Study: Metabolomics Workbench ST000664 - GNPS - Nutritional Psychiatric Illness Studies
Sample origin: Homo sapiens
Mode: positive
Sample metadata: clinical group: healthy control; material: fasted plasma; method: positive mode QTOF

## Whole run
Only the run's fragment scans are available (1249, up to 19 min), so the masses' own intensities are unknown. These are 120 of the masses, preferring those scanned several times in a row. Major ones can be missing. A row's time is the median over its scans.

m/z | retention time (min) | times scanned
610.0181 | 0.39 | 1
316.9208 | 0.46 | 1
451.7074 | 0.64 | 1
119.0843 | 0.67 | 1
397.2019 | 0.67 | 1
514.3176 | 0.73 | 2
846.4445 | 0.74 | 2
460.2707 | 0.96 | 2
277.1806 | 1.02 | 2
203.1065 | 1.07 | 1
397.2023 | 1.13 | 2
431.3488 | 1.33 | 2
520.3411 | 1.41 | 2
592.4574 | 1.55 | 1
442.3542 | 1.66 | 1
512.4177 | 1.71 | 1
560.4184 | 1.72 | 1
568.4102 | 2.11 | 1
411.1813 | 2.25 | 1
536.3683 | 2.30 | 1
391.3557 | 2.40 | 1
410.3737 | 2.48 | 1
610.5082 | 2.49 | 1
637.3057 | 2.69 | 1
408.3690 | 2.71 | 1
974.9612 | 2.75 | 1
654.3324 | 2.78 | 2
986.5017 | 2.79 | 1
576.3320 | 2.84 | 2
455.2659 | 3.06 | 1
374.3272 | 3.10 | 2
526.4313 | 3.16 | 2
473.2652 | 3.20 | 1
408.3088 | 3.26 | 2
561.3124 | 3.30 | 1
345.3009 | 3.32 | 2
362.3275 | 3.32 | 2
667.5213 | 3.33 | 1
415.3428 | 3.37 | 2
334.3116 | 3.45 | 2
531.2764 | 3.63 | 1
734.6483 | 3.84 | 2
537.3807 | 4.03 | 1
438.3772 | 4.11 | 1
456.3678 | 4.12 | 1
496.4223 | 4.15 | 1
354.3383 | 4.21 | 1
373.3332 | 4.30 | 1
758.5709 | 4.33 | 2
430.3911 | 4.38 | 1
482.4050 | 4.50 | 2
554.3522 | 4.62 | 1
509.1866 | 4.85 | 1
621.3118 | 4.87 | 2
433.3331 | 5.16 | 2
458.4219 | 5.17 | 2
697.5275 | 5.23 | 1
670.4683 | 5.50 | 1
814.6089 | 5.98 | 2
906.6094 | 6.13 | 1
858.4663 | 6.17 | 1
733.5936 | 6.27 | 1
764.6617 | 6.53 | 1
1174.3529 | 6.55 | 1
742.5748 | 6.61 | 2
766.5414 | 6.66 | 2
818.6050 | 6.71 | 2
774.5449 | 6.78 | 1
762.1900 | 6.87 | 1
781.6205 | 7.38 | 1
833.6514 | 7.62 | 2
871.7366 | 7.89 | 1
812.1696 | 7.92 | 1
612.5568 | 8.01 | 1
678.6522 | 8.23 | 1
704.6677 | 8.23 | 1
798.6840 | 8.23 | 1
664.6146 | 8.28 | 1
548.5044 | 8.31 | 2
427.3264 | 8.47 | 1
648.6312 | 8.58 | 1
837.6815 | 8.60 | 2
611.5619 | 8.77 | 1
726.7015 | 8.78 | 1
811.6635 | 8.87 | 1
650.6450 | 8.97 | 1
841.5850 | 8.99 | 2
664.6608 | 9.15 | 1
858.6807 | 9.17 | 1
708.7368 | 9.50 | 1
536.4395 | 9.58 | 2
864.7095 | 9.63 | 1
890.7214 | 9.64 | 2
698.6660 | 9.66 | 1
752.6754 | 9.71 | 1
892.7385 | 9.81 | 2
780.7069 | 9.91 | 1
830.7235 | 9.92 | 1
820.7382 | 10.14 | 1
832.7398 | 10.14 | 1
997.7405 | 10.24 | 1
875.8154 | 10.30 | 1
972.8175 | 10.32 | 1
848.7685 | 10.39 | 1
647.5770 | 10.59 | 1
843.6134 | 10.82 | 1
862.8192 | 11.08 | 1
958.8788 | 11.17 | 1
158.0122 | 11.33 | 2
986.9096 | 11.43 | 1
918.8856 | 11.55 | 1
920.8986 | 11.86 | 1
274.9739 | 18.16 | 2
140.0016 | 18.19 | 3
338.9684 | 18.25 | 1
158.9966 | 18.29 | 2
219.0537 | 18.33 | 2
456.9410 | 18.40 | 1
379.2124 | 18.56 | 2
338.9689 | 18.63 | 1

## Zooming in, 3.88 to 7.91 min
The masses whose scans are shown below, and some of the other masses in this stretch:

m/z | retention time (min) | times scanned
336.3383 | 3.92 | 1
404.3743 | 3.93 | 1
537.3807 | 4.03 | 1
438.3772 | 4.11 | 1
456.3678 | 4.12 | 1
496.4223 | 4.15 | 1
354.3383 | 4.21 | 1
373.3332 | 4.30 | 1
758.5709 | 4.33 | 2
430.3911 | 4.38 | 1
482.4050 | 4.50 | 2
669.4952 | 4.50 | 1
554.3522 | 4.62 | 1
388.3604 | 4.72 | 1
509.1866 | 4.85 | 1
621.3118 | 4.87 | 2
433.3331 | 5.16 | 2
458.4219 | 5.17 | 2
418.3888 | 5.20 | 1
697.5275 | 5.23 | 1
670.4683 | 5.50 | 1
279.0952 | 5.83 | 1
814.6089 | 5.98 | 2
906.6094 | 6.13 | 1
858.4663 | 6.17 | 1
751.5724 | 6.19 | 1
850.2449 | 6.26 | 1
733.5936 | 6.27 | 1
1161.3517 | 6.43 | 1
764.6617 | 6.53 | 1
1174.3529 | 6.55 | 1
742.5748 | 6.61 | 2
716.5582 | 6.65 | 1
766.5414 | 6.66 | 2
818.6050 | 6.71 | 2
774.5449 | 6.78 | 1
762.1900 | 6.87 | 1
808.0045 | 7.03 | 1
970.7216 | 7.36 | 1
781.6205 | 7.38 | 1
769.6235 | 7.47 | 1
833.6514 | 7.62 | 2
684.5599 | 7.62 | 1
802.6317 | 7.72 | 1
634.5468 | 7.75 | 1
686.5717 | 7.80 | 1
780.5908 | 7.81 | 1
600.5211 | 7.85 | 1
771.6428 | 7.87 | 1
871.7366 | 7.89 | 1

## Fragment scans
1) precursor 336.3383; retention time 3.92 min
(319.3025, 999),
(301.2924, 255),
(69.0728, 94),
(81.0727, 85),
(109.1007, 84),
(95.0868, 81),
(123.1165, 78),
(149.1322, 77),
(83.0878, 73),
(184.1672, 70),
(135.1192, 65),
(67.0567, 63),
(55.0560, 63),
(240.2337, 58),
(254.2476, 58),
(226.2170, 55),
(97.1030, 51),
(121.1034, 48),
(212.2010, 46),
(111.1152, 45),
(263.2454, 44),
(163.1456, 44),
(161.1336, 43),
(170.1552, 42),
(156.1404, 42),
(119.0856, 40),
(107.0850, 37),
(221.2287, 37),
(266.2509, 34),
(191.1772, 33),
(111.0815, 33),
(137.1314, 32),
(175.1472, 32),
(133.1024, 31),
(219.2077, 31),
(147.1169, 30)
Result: Fragments with one fitting formula: 149.1322 C11H17+, 123.1165 C9H15+, 95.0868 C7H11+.

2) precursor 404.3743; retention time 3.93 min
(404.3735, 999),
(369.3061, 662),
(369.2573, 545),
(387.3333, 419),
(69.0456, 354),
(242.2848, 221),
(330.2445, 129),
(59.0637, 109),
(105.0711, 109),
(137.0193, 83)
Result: Fragments with one fitting formula: 105.0711 C8H9+, 69.0456 C3H5N2+.

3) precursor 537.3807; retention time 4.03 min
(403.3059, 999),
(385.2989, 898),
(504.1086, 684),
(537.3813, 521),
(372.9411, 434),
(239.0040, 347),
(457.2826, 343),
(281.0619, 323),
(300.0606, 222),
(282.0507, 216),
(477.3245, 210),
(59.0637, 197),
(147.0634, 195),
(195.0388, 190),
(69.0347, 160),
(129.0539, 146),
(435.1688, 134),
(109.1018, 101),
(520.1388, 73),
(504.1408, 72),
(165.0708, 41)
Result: Fragments with one fitting formula: 109.1018 C8H13+, 69.0347 C4H5O+.

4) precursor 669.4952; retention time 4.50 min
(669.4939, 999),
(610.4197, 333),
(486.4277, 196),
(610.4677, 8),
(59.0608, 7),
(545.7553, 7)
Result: A weak lead: SM 30:1;O2, C35H71N2O6P, [M+Na]+.
Peak formulas, by exact mass:
- 610.4197 = C32H62NNaO6P+ (C3H9N lost)
- 669.4939 = C35H71N2NaO6P+ (precursor)

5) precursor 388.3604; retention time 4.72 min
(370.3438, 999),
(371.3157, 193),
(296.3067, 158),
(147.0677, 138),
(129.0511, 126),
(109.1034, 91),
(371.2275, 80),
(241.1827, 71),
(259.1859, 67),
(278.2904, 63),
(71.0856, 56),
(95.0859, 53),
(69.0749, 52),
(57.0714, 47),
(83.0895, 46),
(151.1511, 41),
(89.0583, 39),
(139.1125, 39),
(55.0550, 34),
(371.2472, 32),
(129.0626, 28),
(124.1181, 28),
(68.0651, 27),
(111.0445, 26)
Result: Fragments with one fitting formula: 95.0859 C7H11+, 71.0856 C5H11+.

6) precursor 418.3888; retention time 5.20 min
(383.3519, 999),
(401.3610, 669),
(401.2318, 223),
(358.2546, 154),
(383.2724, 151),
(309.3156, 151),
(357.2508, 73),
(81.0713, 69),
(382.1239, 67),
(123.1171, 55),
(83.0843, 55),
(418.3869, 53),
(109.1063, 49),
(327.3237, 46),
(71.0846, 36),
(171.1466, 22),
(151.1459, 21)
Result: Precursor loses NH3 to 401.3610, H2O + NH3 to 383.3519. Candidate ion formulas, none certain: C24H52NO4+, score 0.88. If right, neutral C24H48O4, [M+NH4]+. Under C24H52NO4+: fragment formulas: 401.3610 C24H49O4+, 383.3519 C24H47O3+, 327.3237 C21H43O2+, 309.3156 C21H41O+, 123.1171 C9H15+.

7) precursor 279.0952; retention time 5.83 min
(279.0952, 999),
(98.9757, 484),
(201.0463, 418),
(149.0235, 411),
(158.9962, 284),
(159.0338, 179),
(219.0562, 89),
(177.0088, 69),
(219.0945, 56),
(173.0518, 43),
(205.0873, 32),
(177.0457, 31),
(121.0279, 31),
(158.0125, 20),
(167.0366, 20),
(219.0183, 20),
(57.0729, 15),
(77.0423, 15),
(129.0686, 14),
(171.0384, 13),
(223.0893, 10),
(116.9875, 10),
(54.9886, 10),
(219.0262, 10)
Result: The ion is C18H16OP+.

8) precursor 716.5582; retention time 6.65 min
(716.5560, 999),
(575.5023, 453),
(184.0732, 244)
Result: Likely formula C40H78NO7P ([M+H]+, ion C40H79NO7P+). Class: Glycerophospholipids.
Peak formulas, by exact mass:
- 184.0732 = C5H15NO4P+
- 575.5023 = C37H67O4+
- 716.5560 = C40H79NO7P+ (precursor)

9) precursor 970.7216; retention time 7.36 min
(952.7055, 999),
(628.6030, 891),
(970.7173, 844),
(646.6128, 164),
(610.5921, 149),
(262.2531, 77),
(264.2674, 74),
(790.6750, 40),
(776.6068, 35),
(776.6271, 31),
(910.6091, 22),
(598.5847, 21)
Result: Likely formula C54H99NO13 ([M+H]+, ion C54H100NO13+). Class: Sphingolipids.
Peak formulas, by exact mass:
- 262.2531 = C18H32N+
- 264.2674 = C18H34N+
- 610.5921 = C42H76NO+
- 628.6030 = C42H78NO2+
- 646.6128 = C42H80NO3+
- 952.7055 = C54H98NO12+ (H2O lost)
- 970.7173 = C54H100NO13+ (precursor)

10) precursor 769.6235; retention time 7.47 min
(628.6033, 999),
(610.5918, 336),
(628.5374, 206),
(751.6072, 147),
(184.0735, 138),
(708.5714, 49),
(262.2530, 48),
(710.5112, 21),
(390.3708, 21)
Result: The ion is C44H86N2O6P+. Class: Organic phosphoric acids and derivatives.
Peak formulas, by exact mass:
- 184.0735 = C5H15NO4P+
- 262.2530 = C18H32N+
- 610.5918 = C42H76NO+
- 628.6033 = C42H78NO2+
- 708.5714 = C42H79NO5P+ (C2H7NO lost)
- 751.6072 = C44H84N2O5P+ (H2O lost)

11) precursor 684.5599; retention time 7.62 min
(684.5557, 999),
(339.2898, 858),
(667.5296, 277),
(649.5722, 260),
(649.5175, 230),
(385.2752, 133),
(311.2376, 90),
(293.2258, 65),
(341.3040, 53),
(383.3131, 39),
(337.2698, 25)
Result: DG 18:1_22:6, C43H70O5, [M+NH4]+; diacylglycerol by its class-specific fragments.
Peak formulas, by exact mass:
- 293.2258 = C22H29+
- 311.2376 = C22H31O+
- 339.2898 = C21H39O3+
- 341.3040 = C21H41O3+
- 385.2752 = C25H37O3+
- 649.5175 = C43H69O4+ (H2O + NH3 lost)
- 667.5296 = C43H71O5+ (NH3 lost)
- 684.5557 = C43H74NO5+ (precursor)

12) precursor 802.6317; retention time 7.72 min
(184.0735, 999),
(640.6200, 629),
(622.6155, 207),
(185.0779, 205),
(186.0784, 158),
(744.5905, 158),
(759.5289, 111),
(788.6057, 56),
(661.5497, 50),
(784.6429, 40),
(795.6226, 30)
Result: phosphatidylcholine; PC 37:1; C45H88NO8P; [M+H]+.
Peak formulas, by exact mass:
- 184.0735 = C5H15NO4P+
- 622.6155 = C40H80NO3+
- 744.5905 = C42H83NO7P+ (C3H6O lost)

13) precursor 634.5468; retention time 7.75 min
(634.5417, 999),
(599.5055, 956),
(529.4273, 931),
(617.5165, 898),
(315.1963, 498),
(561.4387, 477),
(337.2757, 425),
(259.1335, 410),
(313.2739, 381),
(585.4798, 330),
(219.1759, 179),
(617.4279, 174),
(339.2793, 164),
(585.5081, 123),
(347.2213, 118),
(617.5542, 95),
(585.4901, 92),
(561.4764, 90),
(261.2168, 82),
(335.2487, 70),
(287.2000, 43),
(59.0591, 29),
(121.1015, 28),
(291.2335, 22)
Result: Candidate ion formulas, none certain: C38H72N3O4+, score 0.12.

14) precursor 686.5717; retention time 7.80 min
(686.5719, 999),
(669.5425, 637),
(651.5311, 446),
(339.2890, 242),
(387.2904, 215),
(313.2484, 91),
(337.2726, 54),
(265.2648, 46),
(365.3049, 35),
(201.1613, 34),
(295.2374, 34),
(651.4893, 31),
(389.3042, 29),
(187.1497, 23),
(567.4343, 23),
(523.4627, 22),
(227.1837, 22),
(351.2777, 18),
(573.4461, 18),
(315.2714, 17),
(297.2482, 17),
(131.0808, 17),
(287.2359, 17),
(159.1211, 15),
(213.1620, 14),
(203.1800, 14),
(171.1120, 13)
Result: [M+NH4]+ of DG 18:1_22:5, C43H72O5 (rule-based lipid annotation). Chain lengths come from the fragments; sn-positions and double-bond positions are open.
Peak formulas, by exact mass:
- 337.2726 = C21H37O3+
- 339.2890 = C21H39O3+
- 365.3049 = C23H41O3+
- 387.2904 = C25H39O3+
- 389.3042 = C25H41O3+
- 651.5311 = C43H71O4+ (H2O + NH3 lost)
- 669.5425 = C43H73O5+ (NH3 lost)
- 686.5719 = C43H76NO5+ (precursor)

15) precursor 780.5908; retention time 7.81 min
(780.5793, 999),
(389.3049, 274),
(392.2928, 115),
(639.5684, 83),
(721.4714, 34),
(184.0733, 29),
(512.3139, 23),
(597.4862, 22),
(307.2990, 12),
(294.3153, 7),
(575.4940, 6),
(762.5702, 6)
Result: The ion is C45H83NO7P+. Class: Glycerophospholipids.
Peak formulas, by exact mass:
- 184.0733 = C5H15NO4P+
- 307.2990 = C21H39O+
- 389.3049 = C25H41O3+
- 512.3139 = C27H47NO6P+
- 639.5684 = C43H75O3+

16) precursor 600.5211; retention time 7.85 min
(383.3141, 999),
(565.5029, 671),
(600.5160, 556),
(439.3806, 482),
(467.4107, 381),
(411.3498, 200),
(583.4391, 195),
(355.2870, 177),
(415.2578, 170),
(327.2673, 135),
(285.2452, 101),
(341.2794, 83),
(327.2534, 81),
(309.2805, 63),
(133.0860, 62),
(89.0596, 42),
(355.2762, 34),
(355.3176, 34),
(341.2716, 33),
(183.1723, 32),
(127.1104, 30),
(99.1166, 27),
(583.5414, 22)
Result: The ion is C35H70NO6+.
Peak formulas, by exact mass:
- 285.2452 = C20H31N+•
- 309.2805 = C20H37O2+
- 327.2534 = C19H35O4+
- 327.2673 = C23H35O+
- 355.2870 = C21H39O4+
- 383.3141 = C23H43O4+
- 411.3498 = C25H47O4+
- 439.3806 = C27H51O4+
- 467.4107 = C29H55O4+
- 600.5160 = C35H70NO6+ (precursor)

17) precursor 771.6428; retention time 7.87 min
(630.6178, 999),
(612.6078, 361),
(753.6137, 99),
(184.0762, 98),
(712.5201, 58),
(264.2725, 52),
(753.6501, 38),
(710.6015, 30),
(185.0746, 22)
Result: The ion is C44H88N2O6P+.
Peak formulas, by exact mass:
- 184.0762 = C12H10NO+
- 612.6078 = C42H78NO+
- 630.6178 = C42H80NO2+

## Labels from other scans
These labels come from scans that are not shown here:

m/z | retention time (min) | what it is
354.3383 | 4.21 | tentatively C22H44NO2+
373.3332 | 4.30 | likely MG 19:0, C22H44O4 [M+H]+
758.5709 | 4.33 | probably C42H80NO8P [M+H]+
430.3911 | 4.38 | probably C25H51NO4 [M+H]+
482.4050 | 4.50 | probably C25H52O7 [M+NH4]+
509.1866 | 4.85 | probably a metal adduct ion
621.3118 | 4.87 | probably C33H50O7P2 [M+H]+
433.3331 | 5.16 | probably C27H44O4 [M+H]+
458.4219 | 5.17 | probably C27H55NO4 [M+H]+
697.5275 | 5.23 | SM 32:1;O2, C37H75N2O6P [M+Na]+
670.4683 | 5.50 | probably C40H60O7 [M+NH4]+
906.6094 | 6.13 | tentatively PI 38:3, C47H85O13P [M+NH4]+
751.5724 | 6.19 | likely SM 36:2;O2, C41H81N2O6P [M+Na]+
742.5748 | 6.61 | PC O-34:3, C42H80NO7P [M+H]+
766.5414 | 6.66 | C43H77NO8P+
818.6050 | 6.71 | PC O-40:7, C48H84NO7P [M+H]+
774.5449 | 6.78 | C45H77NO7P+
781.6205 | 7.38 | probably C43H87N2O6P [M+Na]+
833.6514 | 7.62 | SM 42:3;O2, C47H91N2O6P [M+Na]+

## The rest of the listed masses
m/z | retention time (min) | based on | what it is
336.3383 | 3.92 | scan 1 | not assigned
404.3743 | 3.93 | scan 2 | not assigned
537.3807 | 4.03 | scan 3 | not assigned
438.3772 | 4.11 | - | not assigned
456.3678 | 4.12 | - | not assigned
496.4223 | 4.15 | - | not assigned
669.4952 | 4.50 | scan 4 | tentatively SM 30:1;O2, C35H71N2O6P [M+Na]+
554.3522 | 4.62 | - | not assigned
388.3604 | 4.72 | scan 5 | not assigned
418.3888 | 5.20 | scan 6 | not assigned
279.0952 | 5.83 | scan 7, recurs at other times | probably C18H16OP+ (perhaps background, or a peak's tail)
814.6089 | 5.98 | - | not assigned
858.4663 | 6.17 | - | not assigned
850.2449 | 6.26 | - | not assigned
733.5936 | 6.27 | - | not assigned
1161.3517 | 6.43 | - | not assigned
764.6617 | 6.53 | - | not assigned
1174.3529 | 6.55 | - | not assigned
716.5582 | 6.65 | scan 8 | probably C40H78NO7P [M+H]+
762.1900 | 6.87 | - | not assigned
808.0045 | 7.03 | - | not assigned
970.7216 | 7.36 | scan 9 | probably C54H99NO13 [M+H]+
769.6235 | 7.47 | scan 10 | C44H86N2O6P+
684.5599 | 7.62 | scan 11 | DG 18:1_22:6, C43H70O5 [M+NH4]+
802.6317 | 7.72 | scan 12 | PC 37:1, C45H88NO8P [M+H]+
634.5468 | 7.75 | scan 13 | not assigned
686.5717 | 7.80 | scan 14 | DG 18:1_22:5, C43H72O5 [M+NH4]+
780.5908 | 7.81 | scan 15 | C45H83NO7P+
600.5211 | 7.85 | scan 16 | C35H70NO6+
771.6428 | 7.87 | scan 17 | C44H88N2O6P+
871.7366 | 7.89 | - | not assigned